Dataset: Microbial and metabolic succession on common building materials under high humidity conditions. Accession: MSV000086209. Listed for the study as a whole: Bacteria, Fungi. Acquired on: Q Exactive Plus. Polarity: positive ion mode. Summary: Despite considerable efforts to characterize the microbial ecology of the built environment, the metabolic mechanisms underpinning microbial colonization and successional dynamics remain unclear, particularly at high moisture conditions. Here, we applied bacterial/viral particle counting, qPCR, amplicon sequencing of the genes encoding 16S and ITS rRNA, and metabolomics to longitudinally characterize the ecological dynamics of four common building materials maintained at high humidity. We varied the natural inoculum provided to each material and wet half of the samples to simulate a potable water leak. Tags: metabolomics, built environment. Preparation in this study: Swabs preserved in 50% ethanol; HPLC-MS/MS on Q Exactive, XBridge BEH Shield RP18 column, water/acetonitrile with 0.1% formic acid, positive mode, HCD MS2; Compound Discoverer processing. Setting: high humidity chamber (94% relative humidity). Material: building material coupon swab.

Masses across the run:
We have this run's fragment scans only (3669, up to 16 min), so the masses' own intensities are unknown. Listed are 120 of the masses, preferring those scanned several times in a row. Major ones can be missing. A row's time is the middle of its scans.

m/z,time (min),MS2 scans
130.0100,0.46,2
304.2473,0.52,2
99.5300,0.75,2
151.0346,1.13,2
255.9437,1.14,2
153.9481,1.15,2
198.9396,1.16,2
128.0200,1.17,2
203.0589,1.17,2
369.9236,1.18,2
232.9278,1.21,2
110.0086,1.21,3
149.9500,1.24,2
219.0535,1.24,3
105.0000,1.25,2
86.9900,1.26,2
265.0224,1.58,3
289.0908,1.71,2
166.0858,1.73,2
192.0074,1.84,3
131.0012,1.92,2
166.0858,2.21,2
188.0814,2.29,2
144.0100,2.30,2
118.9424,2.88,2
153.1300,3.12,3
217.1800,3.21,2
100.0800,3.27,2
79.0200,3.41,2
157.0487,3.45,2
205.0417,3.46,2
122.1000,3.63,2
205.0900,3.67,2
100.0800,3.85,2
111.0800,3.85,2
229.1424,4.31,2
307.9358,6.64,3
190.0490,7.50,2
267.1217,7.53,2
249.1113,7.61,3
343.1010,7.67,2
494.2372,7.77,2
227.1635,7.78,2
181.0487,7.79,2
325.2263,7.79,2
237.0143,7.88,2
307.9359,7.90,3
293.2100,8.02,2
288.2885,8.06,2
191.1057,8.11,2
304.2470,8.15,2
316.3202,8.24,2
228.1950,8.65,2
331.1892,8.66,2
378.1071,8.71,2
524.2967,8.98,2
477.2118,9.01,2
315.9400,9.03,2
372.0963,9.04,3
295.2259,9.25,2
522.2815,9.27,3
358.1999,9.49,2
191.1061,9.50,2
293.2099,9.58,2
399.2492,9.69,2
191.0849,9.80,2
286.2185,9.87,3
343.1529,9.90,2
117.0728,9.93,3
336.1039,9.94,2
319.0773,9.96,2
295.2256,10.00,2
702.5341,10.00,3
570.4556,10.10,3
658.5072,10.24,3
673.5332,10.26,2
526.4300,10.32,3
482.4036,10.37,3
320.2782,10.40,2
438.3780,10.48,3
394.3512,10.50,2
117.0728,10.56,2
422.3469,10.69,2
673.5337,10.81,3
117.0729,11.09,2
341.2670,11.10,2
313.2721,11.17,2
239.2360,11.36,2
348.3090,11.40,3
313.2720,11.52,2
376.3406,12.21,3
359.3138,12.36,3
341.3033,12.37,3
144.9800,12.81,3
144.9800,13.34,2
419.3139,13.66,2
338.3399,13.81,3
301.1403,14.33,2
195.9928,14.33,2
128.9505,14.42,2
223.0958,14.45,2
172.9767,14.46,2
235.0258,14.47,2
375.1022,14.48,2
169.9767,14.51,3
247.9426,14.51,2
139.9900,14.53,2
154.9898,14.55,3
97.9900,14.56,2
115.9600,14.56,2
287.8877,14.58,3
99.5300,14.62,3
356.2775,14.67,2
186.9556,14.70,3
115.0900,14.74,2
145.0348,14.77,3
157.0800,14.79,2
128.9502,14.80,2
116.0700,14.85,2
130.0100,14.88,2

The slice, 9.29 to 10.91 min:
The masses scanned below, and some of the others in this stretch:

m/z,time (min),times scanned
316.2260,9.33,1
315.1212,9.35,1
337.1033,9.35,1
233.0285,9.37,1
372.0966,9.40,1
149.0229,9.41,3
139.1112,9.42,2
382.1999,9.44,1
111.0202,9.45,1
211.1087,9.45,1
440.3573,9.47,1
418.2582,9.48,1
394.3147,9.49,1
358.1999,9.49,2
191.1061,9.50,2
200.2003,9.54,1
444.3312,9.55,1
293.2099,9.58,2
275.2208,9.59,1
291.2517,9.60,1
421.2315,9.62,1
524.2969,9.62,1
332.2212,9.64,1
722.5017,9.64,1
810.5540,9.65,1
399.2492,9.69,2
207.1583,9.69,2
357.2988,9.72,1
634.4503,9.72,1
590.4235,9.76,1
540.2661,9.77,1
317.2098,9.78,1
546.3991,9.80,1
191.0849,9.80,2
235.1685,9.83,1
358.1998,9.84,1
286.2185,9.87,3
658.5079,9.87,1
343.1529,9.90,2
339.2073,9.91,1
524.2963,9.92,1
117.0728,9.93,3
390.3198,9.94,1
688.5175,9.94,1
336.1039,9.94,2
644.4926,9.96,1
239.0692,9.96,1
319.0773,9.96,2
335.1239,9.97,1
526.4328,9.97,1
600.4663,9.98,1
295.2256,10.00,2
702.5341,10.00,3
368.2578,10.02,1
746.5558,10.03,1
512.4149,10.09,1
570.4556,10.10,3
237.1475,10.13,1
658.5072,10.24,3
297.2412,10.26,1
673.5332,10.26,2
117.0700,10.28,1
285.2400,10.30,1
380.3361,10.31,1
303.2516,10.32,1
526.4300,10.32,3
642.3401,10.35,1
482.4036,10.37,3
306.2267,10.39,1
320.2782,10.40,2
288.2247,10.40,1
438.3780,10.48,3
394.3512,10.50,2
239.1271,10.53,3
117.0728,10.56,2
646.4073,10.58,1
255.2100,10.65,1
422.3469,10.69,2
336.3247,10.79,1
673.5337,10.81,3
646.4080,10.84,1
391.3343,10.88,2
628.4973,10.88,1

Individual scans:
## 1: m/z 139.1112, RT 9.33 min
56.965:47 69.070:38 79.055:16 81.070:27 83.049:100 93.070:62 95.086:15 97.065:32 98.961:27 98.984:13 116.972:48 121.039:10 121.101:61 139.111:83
Composition C9H15O+; not identified further.
Ranked candidates for C9H14O [M+H]+: 2,4-Nonadienal, CCCCC=CC=CC=O 0.15; Isophorone, CC1=CC(=O)CC(C)(C)C1 0.10; CC(C)C1C=CC(=O)CC1 0.04; not listed 0.71
Peak formulas, by exact mass: m/z 139.111 precursor; m/z 121.101 C9H13+ (loss of H2O); m/z 97.065 C6H9O+ (loss of C3H6); m/z 95.086 C7H11+ (loss of C2H4O); m/z 93.070 C7H9+ (loss of C2H6O); m/z 83.049 C5H7O+ (loss of C4H8); m/z 81.070 C6H9+ (loss of C3H6O); m/z 79.055 C6H7+ (loss of C3H8O); m/z 69.070 C5H9+ (loss of C4H6O)

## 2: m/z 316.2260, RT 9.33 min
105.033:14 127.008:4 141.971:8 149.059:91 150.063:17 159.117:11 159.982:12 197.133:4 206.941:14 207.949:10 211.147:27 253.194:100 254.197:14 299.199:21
C20H30NO2+; most likely C20H26O2 as [M+NH4]+. No structure assigned.
Ranked candidates for C20H26O2 [M+NH4]+: CC(C)c1ccc2c(c1)CC1OC(=O)C3(C)CCCC2(C)C13 0.10; CC(C)c1ccc2c(c1)CCC1C3(C)CCCC21C(=O)OC3 (in silico) 0.06; not listed 0.84
Peak formulas, by exact mass: m/z 299.199 C20H27O2+ (loss of NH3); m/z 253.194 C19H25+ (loss of CH5NO2); m/z 211.147 C16H19+; m/z 159.117 C12H15+; m/z 149.059 C9H9O2+; m/z 105.033 C7H5O+

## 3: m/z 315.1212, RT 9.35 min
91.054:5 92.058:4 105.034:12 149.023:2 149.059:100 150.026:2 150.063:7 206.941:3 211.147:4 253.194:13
[M+H]+ of C18H18O5, probably Diethylene glycol dibenzoate, O=C(OCCOCCOC(=O)c1ccccc1)c1ccccc1.
Ranked candidates for C18H18O5 [M+H]+: Diethylene glycol dibenzoate, O=C(OCCOCCOC(=O)c1ccccc1)c1ccccc1 0.82; not listed 0.18
Peak formulas, by exact mass: m/z 149.059 C9H9O2+; m/z 105.034 C7H5O+ benzoyl; m/z 91.054 C7H7+

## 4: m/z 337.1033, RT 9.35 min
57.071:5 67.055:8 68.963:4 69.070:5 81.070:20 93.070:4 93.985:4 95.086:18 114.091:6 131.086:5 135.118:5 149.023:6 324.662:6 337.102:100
Elutes with scan 3, and the two masses fit one molecule, C18H18O5, as [M+H]+ there and [M+Na]+ here. That would make the ion C18H18NaO5+.
Peak formulas, by exact mass: m/z 337.102 precursor; m/z 149.023 C8H5O3+; m/z 135.118 C10H15+; m/z 131.086 C10H11+; m/z 95.086 C7H11+; m/z 93.070 C7H9+; m/z 81.070 C6H9+; m/z 69.070 C5H9+; m/z 67.055 C5H7+; m/z 57.071 C4H9+

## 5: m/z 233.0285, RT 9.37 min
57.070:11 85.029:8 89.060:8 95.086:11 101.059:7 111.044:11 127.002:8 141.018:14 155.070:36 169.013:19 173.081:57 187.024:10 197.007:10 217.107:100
C8H9O8+; most likely C8H8O8 as [M+H]+. No structure assigned. Much of the strong signal is not assigned to this ion.

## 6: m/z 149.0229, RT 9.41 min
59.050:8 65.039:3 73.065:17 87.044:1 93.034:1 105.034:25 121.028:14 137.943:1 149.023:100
Composition C8H5O3+; not identified further. Possibly formed in the source.
Peak formulas, by exact mass: m/z 149.023 precursor; m/z 121.028 C7H5O2+ (loss of CO); m/z 105.034 C7H5O+ (loss of CO2); m/z 65.039 C5H5+ (loss of C3O3)

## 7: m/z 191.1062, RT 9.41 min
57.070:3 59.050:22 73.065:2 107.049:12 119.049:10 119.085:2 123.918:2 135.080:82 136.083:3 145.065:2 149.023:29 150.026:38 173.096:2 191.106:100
Composition C12H15O2+; not identified further. Possibly formed in the source.
Peak formulas, by exact mass: m/z 191.106 precursor; m/z 135.080 C9H11O+ (loss of C3H4O); m/z 119.049 C8H7O+ (loss of C4H8O); m/z 107.049 C7H7O+ (loss of C5H8O); m/z 59.050 C3H7O+

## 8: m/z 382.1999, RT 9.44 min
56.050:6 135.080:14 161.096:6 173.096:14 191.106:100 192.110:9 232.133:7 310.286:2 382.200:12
Composition C23H28NO4+; not identified further. Likely class: Benzene and substituted derivatives.
Peak formulas, by exact mass: m/z 382.200 precursor; m/z 232.133 C14H18NO2+; m/z 191.106 C12H15O2+; m/z 173.096 C12H13O+; m/z 161.096 C11H13O+; m/z 135.080 C9H11O+; m/z 56.050 C3H6N+

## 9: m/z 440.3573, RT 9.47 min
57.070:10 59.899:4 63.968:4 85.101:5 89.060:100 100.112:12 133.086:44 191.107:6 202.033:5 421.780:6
C22H50NO7+; most likely C22H46O7 as [M+NH4]+. No structure assigned. Likely class: Organooxygen compounds.
Ranked candidates for C22H46O7 [M+NH4]+: CCCCCCCCCCOCCOCCOCCOCCOCCOCCO 0.49; not listed 0.51
Peak formulas, by exact mass: m/z 191.107 C12H15O2+; m/z 133.086 C6H13O3+; m/z 89.060 C4H9O2+; m/z 85.101 C6H13+; m/z 57.070 C4H9+

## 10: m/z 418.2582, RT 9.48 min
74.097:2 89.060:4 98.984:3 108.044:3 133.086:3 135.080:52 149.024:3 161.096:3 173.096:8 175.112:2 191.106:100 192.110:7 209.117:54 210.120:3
C24H36NO5+; most likely C24H32O5 as [M+NH4]+. No structure assigned. Likely class: Benzene and substituted derivatives.
Ranked candidates for C24H32O5 [M+NH4]+: CCCOCC(O)COc1ccc(C(C)(C)c2ccc(OCC3CO3)cc2)cc1 0.27; CC(C)OCC(O)COc1ccc(C(C)(C)c2ccc(OCC3CO3)cc2)cc1 (in silico) 0.16; not listed 0.57
Peak formulas, by exact mass: m/z 209.117 C12H17O3+; m/z 191.106 C12H15O2+; m/z 173.096 C12H13O+; m/z 135.080 C9H11O+

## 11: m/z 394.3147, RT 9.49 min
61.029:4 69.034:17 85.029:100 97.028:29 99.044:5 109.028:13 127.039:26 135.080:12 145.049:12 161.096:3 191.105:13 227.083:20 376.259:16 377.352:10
C20H44NO6+; most likely C20H40O6 as [M+NH4]+. No structure assigned.
Ranked candidates for C20H40O6 [M+NH4]+: 2-(hydroxymethyl)-6-tetradecoxyoxane-3,4,5-triol, CCCCCCCCCCCCCCOC1OC(CO)C(O)C(O)C1O 0.44; 6-(hydroxymethyl)-3-tetradecoxyoxane-2,4,5-triol, CCCCCCCCCCCCCCOC1C(O)OC(CO)C(O)C1O 0.09; 2-[(1R)-1,2-dihydroxyethyl]-5-tetradecoxyoxolane-3,4-diol, CCCCCCCCCCCCCCOC1OC(C(O)CO)C(O)C1O 0.06; 6-(hydroxymethyl)-4-tetradecoxyoxane-2,3,5-triol, CCCCCCCCCCCCCCOC1C(O)C(O)OC(CO)C1O 0.06; 2-(hydroxymethyl)-2-tetradecoxyoxane-3,4,5-triol, CCCCCCCCCCCCCCOC1(CO)OCC(O)C(O)C1O 0.05; not listed 0.30
Peak formulas, by exact mass: m/z 145.049 C6H9O4+; m/z 135.080 C9H11O+; m/z 127.039 C6H7O3+; m/z 109.028 C6H5O2+; m/z 99.044 C5H7O2+; m/z 97.028 C5H5O2+; m/z 85.029 C4H5O2+; m/z 69.034 C4H5O+; m/z 61.029 C2H5O2+

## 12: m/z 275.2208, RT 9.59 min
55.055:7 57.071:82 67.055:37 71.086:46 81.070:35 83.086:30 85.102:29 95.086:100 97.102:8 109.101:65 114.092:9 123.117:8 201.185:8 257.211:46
[M+H]+ of MG 12:0, C15H30O4.
Peak formulas, by exact mass: m/z 257.211 C15H29O3+ (loss of H2O); m/z 201.185 C12H25O2+ (loss of C3H6O2); m/z 123.117 C9H15+; m/z 109.101 C8H13+; m/z 97.102 C7H13+; m/z 95.086 C7H11+; m/z 85.102 C6H13+; m/z 83.086 C6H11+; m/z 81.070 C6H9+; m/z 71.086 C5H11+; m/z 67.055 C5H7+; m/z 57.071 C4H9+; m/z 55.055 C4H7+

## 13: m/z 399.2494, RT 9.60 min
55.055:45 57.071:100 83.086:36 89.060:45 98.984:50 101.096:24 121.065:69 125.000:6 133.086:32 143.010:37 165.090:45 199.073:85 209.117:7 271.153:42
Level 3: C18H39O7P | [M+H]+ | Tri(butoxyethyl)phosphate or isomer | CCCCOCCOP(=O)(OCCOCCCC)OCCOCCCC. Compound class: Organic phosphoric acids and derivatives.
Peak formulas, by exact mass: m/z 199.073 C6H16O5P+; m/z 143.010 C2H8O5P+; m/z 125.000 C2H6O4P+; m/z 101.096 C6H13O+; m/z 98.984 H4O4P+; m/z 89.060 C4H9O2+; m/z 83.086 C6H11+; m/z 57.071 C4H9+; m/z 55.055 C4H7+

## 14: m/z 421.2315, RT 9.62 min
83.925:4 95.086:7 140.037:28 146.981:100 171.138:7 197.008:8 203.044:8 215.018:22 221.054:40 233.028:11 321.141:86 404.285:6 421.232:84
Comes out with scan 13, and together they fit one molecule, C18H39O7P, as [M+H]+ there and [M+Na]+ here. Tentatively Tri(butoxyethyl)phosphate, CCCCOCCOP(=O)(OCCOCCCC)OCCOCCCC (C18H39O7P, [M+Na]+). Likely class: Organic phosphoric acids and derivatives.
Ranked candidates for C18H39O7P [M+Na]+: Tri(butoxyethyl)phosphate, CCCCOCCOP(=O)(OCCOCCCC)OCCOCCCC 0.56; not listed 0.44
Peak formulas, by exact mass: m/z 421.232 precursor; m/z 221.054 C6H15NaO5P+; m/z 203.044 C6H13NaO4P+; m/z 171.138 C10H19O2+; m/z 146.981 C2H5NaO4P+; m/z 95.086 C7H11+

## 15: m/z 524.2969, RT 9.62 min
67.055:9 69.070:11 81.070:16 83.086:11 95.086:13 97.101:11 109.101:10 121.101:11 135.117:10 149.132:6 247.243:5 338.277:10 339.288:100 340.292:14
Composition C24H47NO9P+; not identified further. Likely class: Glycerophospholipids.
Peak formulas, by exact mass: m/z 339.288 C21H39O3+; m/z 247.243 C18H31+; m/z 149.132 C11H17+; m/z 135.117 C10H15+; m/z 121.101 C9H13+; m/z 109.101 C8H13+; m/z 97.101 C7H13+; m/z 95.086 C7H11+; m/z 83.086 C6H11+; m/z 81.070 C6H9+; m/z 69.070 C5H9+; m/z 67.055 C5H7+

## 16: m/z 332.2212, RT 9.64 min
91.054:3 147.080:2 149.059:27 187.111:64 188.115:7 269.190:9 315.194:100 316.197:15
Composition C20H30NO3+; not identified further.
Peak formulas, by exact mass: m/z 315.194 C20H27O3+ (loss of NH3); m/z 269.190 C19H25O+ (loss of CH5NO2); m/z 187.111 C13H15O+; m/z 149.059 C9H9O2+

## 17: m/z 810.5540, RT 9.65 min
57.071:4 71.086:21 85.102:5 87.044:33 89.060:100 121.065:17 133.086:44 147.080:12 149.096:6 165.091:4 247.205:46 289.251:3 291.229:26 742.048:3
C41H80NO14+; most likely C41H76O14 as [M+NH4]+. No structure assigned. Likely class: Phenol ethers.
Ranked candidates for C41H76O14 [M+NH4]+: CCCCCCCCCc1ccc(OCCOCCOCCOCCOCCOCCOCCOCCOCCOCCOCCOCCOCCO)cc1 0.46; CCCCCCC(C)(C)c1ccc(OCCOCCOCCOCCOCCOCCOCCOCCOCCOCCOCCOCCOCCO)cc1 0.07; CCC(C)CCC(CC)c1ccc(OCCOCCOCCOCCOCCOCCOCCOCCOCCOCCOCCOCCOCCO)cc1 0.05; CCCCCC(C)(CC)c1ccc(OCCOCCOCCOCCOCCOCCOCCOCCOCCOCCOCCOCCOCCO)cc1 0.04; not listed 0.38
Peak formulas, by exact mass: m/z 247.205 C17H27O+; m/z 165.091 C10H13O2+; m/z 149.096 C10H13O+; m/z 147.080 C10H11O+; m/z 133.086 C6H13O3+; m/z 121.065 C8H9O+; m/z 89.060 C4H9O2+; m/z 87.044 C4H7O2+; m/z 85.102 C6H13+; m/z 71.086 C5H11+; m/z 57.071 C4H9+

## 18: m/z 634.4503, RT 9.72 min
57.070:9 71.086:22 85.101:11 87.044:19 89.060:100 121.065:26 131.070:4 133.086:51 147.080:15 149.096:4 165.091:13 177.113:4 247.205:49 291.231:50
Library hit: Nonoxynol-9; C33H60O10; [M+NH4]+; CCCCCCCCCc1ccc(OCCOCCOCCOCCOCCOCCOCCOCCOCCO)cc1. Belongs to Benzenoids / Phenol ethers.
Peak formulas, by exact mass: m/z 291.231 C19H31O2+; m/z 247.205 C17H27O+; m/z 165.091 C10H13O2+; m/z 149.096 C10H13O+; m/z 147.080 C10H11O+; m/z 133.086 C6H13O3+; m/z 131.070 C6H11O3+; m/z 121.065 C8H9O+; m/z 89.060 C4H9O2+; m/z 87.044 C4H7O2+; m/z 85.101 C6H13+; m/z 71.086 C5H11+; m/z 57.070 C4H9+

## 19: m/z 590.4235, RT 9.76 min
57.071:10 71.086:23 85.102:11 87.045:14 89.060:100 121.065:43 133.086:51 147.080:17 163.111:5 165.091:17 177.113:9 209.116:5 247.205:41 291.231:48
C31H60NO9+; most likely C31H56O9 as [M+NH4]+. No structure assigned. Likely class: Phenol ethers.
Ranked candidates for C31H56O9 [M+NH4]+: CCCCCCCCCc1ccc(OCCOCCOCCOCCOCCOCCOCCOCCO)cc1 0.42; CCCCCCC(C)(C)c1ccc(OCCOCCOCCOCCOCCOCCOCCOCCO)cc1 0.07; CCC(C)CCC(CC)c1ccc(OCCOCCOCCOCCOCCOCCOCCOCCO)cc1 0.03; not listed 0.48
Peak formulas, by exact mass: m/z 291.231 C19H31O2+; m/z 247.205 C17H27O+; m/z 209.116 C12H17O3+; m/z 165.091 C10H13O2+; m/z 163.111 C11H15O+; m/z 147.080 C10H11O+; m/z 121.065 C8H9O+; m/z 87.045 C4H7O2+; m/z 85.102 C6H13+; m/z 71.086 C5H11+; m/z 57.071 C4H9+

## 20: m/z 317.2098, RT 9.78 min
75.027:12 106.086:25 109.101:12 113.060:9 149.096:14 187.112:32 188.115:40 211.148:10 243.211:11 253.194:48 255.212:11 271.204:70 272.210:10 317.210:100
Composition C20H29O3+; not identified further.
Peak formulas, by exact mass: m/z 317.210 precursor; m/z 271.204 C19H27O+ (loss of CH2O2); m/z 253.194 C19H25+ (loss of CH2O2 + H2O); m/z 243.211 C18H27+ (loss of C2H2O3); m/z 211.148 C16H19+; m/z 187.112 C13H15O+; m/z 149.096 C10H13O+; m/z 113.060 C6H9O2+; m/z 109.101 C8H13+

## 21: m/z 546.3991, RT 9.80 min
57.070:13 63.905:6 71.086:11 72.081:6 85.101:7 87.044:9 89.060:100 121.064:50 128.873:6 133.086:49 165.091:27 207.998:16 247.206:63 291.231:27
C29H56NO8+; most likely C29H52O8 as [M+NH4]+. No structure assigned. Likely class: Phenol ethers.
Ranked candidates for C29H52O8 [M+NH4]+: CCCCCCCCCc1ccc(OCCOCCOCCOCCOCCOCCOCCO)cc1 0.49; CCCCCCC(C)(C)c1ccc(OCCOCCOCCOCCOCCOCCOCCO)cc1 0.06; CCC(C)CCC(CC)c1ccc(OCCOCCOCCOCCOCCOCCOCCO)cc1 0.05; CC(C)CCCCCCc1ccc(OCCOCCOCCOCCOCCOCCOCCO)cc1 0.03; not listed 0.37
Peak formulas, by exact mass: m/z 291.231 C19H31O2+; m/z 247.206 C17H27O+; m/z 165.091 C10H13O2+; m/z 121.064 C8H9O+; m/z 87.044 C4H7O2+; m/z 85.101 C6H13+; m/z 71.086 C5H11+; m/z 57.070 C4H9+

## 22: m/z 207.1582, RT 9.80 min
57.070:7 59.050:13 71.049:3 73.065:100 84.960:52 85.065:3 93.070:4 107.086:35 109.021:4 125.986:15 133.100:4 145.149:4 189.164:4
C10H23O4+; most likely C10H22O4 as [M+H]+. No structure assigned. Likely class: Organooxygen compounds.
Ranked candidates for C10H22O4 [M+H]+: COCC(C)OCC(C)OCC(C)O 0.44; 2-[2-(2-methoxypropoxy)propoxy]propan-1-ol, COC(C)COC(C)COC(C)CO 0.04; not listed 0.52
Peak formulas, by exact mass: m/z 107.086 C8H11+; m/z 93.070 C7H9+; m/z 73.065 C4H9O+; m/z 59.050 C3H7O+; m/z 57.070 C4H9+

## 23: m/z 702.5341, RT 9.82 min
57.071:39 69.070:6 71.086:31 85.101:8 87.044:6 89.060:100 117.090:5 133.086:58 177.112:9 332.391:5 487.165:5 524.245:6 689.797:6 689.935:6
C35H76NO12+; most likely C35H72O12 as [M+NH4]+. No structure assigned. Likely class: Organooxygen compounds.
Peak formulas, by exact mass: m/z 177.112 C8H17O4+; m/z 133.086 C6H13O3+; m/z 117.090 C6H13O2+; m/z 89.060 C4H9O2+; m/z 87.044 C4H7O2+; m/z 85.101 C6H13+; m/z 71.086 C5H11+; m/z 69.070 C5H9+; m/z 57.071 C4H9+

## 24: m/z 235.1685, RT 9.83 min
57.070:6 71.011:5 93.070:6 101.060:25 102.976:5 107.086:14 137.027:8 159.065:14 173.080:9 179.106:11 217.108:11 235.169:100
C15H23O2+; most likely C15H22O2 as [M+H]+. No structure assigned. Likely class: Benzene and substituted derivatives.
Ranked candidates for C15H22O2 [M+H]+: 3,5-Ditert-butyl-4-hydroxybenzaldehyde, CC(C)(C)c1cc(C=O)cc(C(C)(C)C)c1O 0.30; 3,5-Di-tert-butylsalicylaldehyde, CC(C)(C)c1cc(C=O)c(O)c(C(C)(C)C)c1 0.07; not listed 0.63
Peak formulas, by exact mass: m/z 235.169 precursor; m/z 179.106 C11H15O2+ (loss of C4H8); m/z 107.086 C8H11+; m/z 101.060 C5H9O2+; m/z 93.070 C7H9+; m/z 57.070 C4H9+

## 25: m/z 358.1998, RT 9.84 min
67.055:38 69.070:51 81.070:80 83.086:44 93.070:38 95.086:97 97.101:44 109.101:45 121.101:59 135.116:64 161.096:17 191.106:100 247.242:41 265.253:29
Best ion formula, uncertain: C21H28NO4+.
Peak formulas, by exact mass: m/z 191.106 C12H15O2+; m/z 161.096 C11H13O+; m/z 135.116 C10H15+; m/z 121.101 C9H13+; m/z 109.101 C8H13+; m/z 97.101 C7H13+; m/z 95.086 C7H11+; m/z 93.070 C7H9+; m/z 83.086 C6H11+; m/z 81.070 C6H9+; m/z 69.070 C5H9+; m/z 67.055 C5H7+

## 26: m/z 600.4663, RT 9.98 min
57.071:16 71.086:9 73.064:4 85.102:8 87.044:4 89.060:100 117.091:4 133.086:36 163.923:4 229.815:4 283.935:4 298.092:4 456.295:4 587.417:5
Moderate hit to Polidocanol, CCCCCCCCCCCCOCCOCCOCCOCCOCCOCCOCCOCCOCCO; C30H62O10 as [M+NH4]+. The formula is firmer than the structure. Chain isomers are possible. Belongs to Organic oxygen compounds / Organooxygen compounds.
Peak formulas, by exact mass: m/z 133.086 C6H13O3+; m/z 117.091 C6H13O2+; m/z 89.060 C4H9O2+; m/z 85.102 C6H13+; m/z 73.064 C4H9O+; m/z 71.086 C5H11+; m/z 57.071 C4H9+

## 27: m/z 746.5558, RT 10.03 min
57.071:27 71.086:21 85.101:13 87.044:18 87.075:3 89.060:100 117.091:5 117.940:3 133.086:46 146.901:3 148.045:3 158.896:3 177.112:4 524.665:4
C37H80NO13+; most likely C37H76O13 as [M+NH4]+. No structure assigned. Likely class: Organooxygen compounds.
Peak formulas, by exact mass: m/z 133.086 C6H13O3+; m/z 117.091 C6H13O2+; m/z 89.060 C4H9O2+; m/z 87.044 C4H7O2+; m/z 85.101 C6H13+; m/z 71.086 C5H11+; m/z 57.071 C4H9+

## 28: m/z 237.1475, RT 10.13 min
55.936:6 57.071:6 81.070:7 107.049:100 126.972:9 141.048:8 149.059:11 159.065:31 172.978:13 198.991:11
Composition C14H21O3+; not identified further.
Ranked candidates for C14H20O3 [M+H]+: 2-(4-hexoxyphenyl)acetic acid, CCCCCCOc1ccc(CC(=O)O)cc1 0.12; ethyl 2-(4-butoxyphenyl)acetate, CCCCOc1ccc(CC(=O)OCC)cc1 0.04; 3-(4-hydroxyphenyl)propyl pentanoate, CCCCC(=O)OCCCc1ccc(O)cc1 0.03; not listed 0.81
Peak formulas, by exact mass: m/z 149.059 C9H9O2+ (loss of C5H12O); m/z 107.049 C7H7O+; m/z 81.070 C6H9+; m/z 57.071 C4H9+

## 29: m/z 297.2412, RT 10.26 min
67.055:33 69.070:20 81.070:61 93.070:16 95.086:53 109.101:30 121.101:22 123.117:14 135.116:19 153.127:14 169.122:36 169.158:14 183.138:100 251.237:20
Composition C18H33O3+; not identified further.
Peak formulas, by exact mass: m/z 251.237 C17H31O+ (loss of CH2O2); m/z 183.138 C11H19O2+; m/z 169.158 C11H21O+; m/z 169.122 C10H17O2+; m/z 153.127 C10H17O+; m/z 135.116 C10H15+; m/z 123.117 C9H15+; m/z 121.101 C9H13+; m/z 109.101 C8H13+; m/z 95.086 C7H11+; m/z 93.070 C7H9+; m/z 81.070 C6H9+; m/z 69.070 C5H9+; m/z 67.055 C5H7+

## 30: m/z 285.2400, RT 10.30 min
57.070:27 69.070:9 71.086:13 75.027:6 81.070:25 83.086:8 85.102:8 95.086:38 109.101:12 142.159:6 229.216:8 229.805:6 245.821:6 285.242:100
Composition C17H33O3+; not identified further. Likely class: Glycerolipids.
Peak formulas, by exact mass: m/z 285.242 precursor; m/z 229.216 C14H29O2+ (loss of C3H4O); m/z 109.101 C8H13+; m/z 95.086 C7H11+; m/z 85.102 C6H13+; m/z 83.086 C6H11+; m/z 81.070 C6H9+; m/z 71.086 C5H11+; m/z 69.070 C5H9+; m/z 57.070 C4H9+

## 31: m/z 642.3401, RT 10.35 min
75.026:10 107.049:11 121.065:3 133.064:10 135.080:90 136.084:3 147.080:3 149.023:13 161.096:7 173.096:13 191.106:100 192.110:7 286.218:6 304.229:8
Tentatively CC(C)(c1ccc(OCC(O)COc2ccc(C(C)(C)c3ccc(OCC4CO4)cc3)cc2)cc1)c1ccc(OCC2CO2)cc1 (C39H44O7, [M+NH4]+). Likely class: Benzene and substituted derivatives.
Ranked candidates for C39H44O7 [M+NH4]+: CC(C)(c1ccc(OCC(O)COc2ccc(C(C)(C)c3ccc(OCC4CO4)cc3)cc2)cc1)c1ccc(OCC2CO2)cc1 0.68; not listed 0.32
Peak formulas, by exact mass: m/z 191.106 C12H15O2+; m/z 173.096 C12H13O+; m/z 161.096 C11H13O+; m/z 149.023 C8H5O3+; m/z 135.080 C9H11O+; m/z 133.064 C9H9O+; m/z 107.049 C7H7O+

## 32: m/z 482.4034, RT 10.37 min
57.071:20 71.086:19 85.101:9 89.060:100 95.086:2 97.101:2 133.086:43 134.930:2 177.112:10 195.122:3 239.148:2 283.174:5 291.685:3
C25H56NO7+; most likely C25H52O7 as [M+NH4]+. No structure assigned. Likely class: Organooxygen compounds.
Peak formulas, by exact mass: m/z 283.174 C12H27O7+; m/z 85.101 C6H13+; m/z 71.086 C5H11+; m/z 57.071 C4H9+

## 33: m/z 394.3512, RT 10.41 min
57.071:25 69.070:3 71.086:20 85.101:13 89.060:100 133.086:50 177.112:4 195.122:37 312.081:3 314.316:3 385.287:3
C21H48NO5+; most likely C21H44O5 as [M+NH4]+. No structure assigned. Likely class: Organooxygen compounds.
Peak formulas, by exact mass: m/z 195.122 C8H19O5+; m/z 85.101 C6H13+; m/z 71.086 C5H11+; m/z 57.071 C4H9+

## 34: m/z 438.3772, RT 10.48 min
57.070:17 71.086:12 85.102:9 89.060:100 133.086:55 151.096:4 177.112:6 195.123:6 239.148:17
C23H52NO6+; most likely C23H48O6 as [M+NH4]+. No structure assigned. Likely class: Organooxygen compounds.
Peak formulas, by exact mass: m/z 239.148 C10H23O6+; m/z 195.123 C8H19O5+; m/z 85.102 C6H13+; m/z 71.086 C5H11+; m/z 57.070 C4H9+

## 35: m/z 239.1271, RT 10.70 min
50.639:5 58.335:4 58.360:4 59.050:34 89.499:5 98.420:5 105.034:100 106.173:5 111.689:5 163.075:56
C13H19O4+; most likely C13H18O4 as [M+H]+. No structure assigned. Likely class: Benzene and substituted derivatives.
Peak formulas, by exact mass: m/z 163.075 C10H11O2+ (loss of C3H8O2); m/z 105.034 C7H5O+; m/z 59.050 C3H7O+

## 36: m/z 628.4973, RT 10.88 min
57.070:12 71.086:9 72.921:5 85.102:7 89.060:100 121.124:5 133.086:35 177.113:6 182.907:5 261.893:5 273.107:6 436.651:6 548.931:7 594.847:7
C32H70NO10+; most likely C32H66O10 as [M+NH4]+. No structure assigned. Likely class: Organooxygen compounds.
Ranked candidates for C32H66O10 [M+NH4]+: CCCCCCCCCCCCCCOCCOCCOCCOCCOCCOCCOCCOCCOCCO 0.50; not listed 0.50
Peak formulas, by exact mass: m/z 133.086 C6H13O3+; m/z 89.060 C4H9O2+; m/z 85.102 C6H13+; m/z 71.086 C5H11+; m/z 57.070 C4H9+

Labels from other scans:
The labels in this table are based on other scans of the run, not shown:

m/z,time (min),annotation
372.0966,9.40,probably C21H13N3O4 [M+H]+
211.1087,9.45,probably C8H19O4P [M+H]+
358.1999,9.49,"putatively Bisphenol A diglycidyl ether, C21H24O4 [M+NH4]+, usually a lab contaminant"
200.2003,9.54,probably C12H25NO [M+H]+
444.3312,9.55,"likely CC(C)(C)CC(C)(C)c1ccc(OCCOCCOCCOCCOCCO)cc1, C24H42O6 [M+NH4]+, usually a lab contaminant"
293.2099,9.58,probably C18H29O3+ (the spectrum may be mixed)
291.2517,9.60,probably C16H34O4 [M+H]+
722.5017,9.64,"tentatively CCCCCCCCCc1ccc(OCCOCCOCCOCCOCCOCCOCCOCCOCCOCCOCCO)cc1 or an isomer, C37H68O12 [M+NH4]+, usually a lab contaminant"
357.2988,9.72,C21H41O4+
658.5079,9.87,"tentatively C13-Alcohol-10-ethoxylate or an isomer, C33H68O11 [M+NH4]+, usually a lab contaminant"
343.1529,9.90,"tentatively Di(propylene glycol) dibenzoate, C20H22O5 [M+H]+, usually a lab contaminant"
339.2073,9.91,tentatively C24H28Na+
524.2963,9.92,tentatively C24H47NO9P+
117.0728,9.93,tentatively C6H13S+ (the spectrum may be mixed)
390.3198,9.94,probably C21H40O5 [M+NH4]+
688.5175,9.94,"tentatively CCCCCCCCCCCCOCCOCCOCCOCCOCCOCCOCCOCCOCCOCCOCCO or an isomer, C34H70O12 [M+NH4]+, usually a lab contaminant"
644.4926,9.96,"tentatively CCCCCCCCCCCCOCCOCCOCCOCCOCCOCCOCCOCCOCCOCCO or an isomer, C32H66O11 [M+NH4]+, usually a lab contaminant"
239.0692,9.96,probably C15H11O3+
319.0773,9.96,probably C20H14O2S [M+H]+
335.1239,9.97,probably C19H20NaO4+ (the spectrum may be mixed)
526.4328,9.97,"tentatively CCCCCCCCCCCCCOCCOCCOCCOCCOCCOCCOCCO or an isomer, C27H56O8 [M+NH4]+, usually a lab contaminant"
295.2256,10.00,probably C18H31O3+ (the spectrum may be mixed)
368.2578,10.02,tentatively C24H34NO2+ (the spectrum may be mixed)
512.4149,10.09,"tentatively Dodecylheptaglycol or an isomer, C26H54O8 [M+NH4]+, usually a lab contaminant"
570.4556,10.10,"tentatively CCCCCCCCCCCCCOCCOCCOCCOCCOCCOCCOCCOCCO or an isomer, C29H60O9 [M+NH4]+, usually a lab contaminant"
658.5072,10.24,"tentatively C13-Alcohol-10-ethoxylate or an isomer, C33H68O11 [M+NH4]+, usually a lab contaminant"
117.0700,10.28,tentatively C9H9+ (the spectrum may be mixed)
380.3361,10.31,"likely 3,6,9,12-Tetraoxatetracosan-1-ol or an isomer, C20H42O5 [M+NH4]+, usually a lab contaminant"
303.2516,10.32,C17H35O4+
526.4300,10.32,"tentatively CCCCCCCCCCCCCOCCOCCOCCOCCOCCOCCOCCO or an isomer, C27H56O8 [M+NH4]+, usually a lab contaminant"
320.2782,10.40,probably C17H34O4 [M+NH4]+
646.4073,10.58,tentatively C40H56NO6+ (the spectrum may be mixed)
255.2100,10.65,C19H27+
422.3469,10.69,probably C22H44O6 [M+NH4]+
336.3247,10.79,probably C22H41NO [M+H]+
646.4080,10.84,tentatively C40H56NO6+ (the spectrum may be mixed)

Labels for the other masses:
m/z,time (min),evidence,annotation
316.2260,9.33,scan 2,probably C20H26O2 [M+NH4]+
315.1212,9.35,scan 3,"likely Diethylene glycol dibenzoate, C18H18O5 [M+H]+, usually a lab contaminant"
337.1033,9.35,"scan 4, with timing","probably [M+Na]+ of the molecule that gives 315.1212 (likely Diethylene glycol dibenzoate), usually a lab contaminant"
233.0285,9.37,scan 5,probably C8H8O8 [M+H]+ (the spectrum may be mixed)
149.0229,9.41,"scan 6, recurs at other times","C8H5O3+ (perhaps background, or a peak's tail)"
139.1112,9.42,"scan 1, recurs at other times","C9H15O+ (perhaps background, or a peak's tail)"
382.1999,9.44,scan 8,C23H28NO4+
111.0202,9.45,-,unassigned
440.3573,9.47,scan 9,probably C22H46O7 [M+NH4]+
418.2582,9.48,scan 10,probably C24H32O5 [M+NH4]+
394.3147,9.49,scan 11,probably C20H40O6 [M+NH4]+
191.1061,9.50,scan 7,probably C12H15O2+
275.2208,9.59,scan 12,"MG 12:0, C15H30O4 [M+H]+"
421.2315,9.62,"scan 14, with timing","probably [M+Na]+ of the molecule that gives 399.2492 (tentatively Tri(butoxyethyl)phosphate or an isomer), usually a lab contaminant"
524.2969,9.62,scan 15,C24H47NO9P+
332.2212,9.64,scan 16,C20H30NO3+
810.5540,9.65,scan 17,"probably C41H76O14 [M+NH4]+, in a PEG-type series, so probably a contaminant"
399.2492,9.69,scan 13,"tentatively Tri(butoxyethyl)phosphate or an isomer, C18H39O7P [M+H]+, usually a lab contaminant"
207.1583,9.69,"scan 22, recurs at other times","probably C10H22O4 [M+H]+ (perhaps background, or a peak's tail)"
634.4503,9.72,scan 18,"putatively Nonoxynol-9, C33H60O10 [M+NH4]+, usually a lab contaminant"
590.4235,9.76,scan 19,"probably C31H56O9 [M+NH4]+, in a PEG-type series, so probably a contaminant"
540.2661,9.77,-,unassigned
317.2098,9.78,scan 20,C20H29O3+
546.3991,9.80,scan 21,"probably C29H52O8 [M+NH4]+, in a PEG-type series, so probably a contaminant"
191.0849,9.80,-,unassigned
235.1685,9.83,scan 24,probably C15H22O2 [M+H]+
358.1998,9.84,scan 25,tentatively C21H28NO4+
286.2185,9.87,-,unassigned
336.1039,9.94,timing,probably [M+NH4]+ of the molecule that gives 319.0773 (C20H14O2S)
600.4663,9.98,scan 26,"tentatively Polidocanol or an isomer, C30H62O10 [M+NH4]+, usually a lab contaminant"
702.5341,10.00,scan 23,probably C35H72O12 [M+NH4]+
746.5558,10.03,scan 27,probably C37H76O13 [M+NH4]+
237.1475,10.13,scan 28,C14H21O3+
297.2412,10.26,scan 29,C18H33O3+
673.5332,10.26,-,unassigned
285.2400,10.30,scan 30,C17H33O3+
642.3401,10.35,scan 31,"tentatively CC(C)(c1ccc(OCC(O)COc2ccc(C(C)(C)c3ccc(OCC4CO4)cc3)cc2)cc1)c1ccc(OCC2CO2)cc1, C39H44O7 [M+NH4]+, usually a lab contaminant"
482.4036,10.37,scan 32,"probably C25H52O7 [M+NH4]+, in a PEG-type series, so probably a contaminant"
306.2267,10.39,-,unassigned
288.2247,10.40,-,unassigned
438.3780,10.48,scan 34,"probably C23H48O6 [M+NH4]+, in a PEG-type series, so probably a contaminant"
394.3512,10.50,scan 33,"probably C21H44O5 [M+NH4]+, in a PEG-type series, so probably a contaminant"
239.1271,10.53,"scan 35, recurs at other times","probably C13H18O4 [M+H]+ (perhaps background, or a peak's tail)"
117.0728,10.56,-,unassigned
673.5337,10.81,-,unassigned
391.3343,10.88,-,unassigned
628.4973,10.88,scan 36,probably C32H66O10 [M+NH4]+

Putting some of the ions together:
- At 9.35 min, 2 masses probably come from one molecule, likely Diethylene glycol dibenzoate (C18H18O5), usually a lab contaminant: 315.1212 [M+H]+ and 337.1033 [M+Na]+.
- At 9.69 min, 2 masses probably come from one molecule, tentatively Tri(butoxyethyl)phosphate or an isomer (C18H39O7P), usually a lab contaminant: 399.2492 [M+H]+ and 421.2315 [M+Na]+.
- At 9.96 min, 2 masses probably come from one molecule, C20H14O2S: 319.0773 [M+H]+ and 336.1039 [M+NH4]+.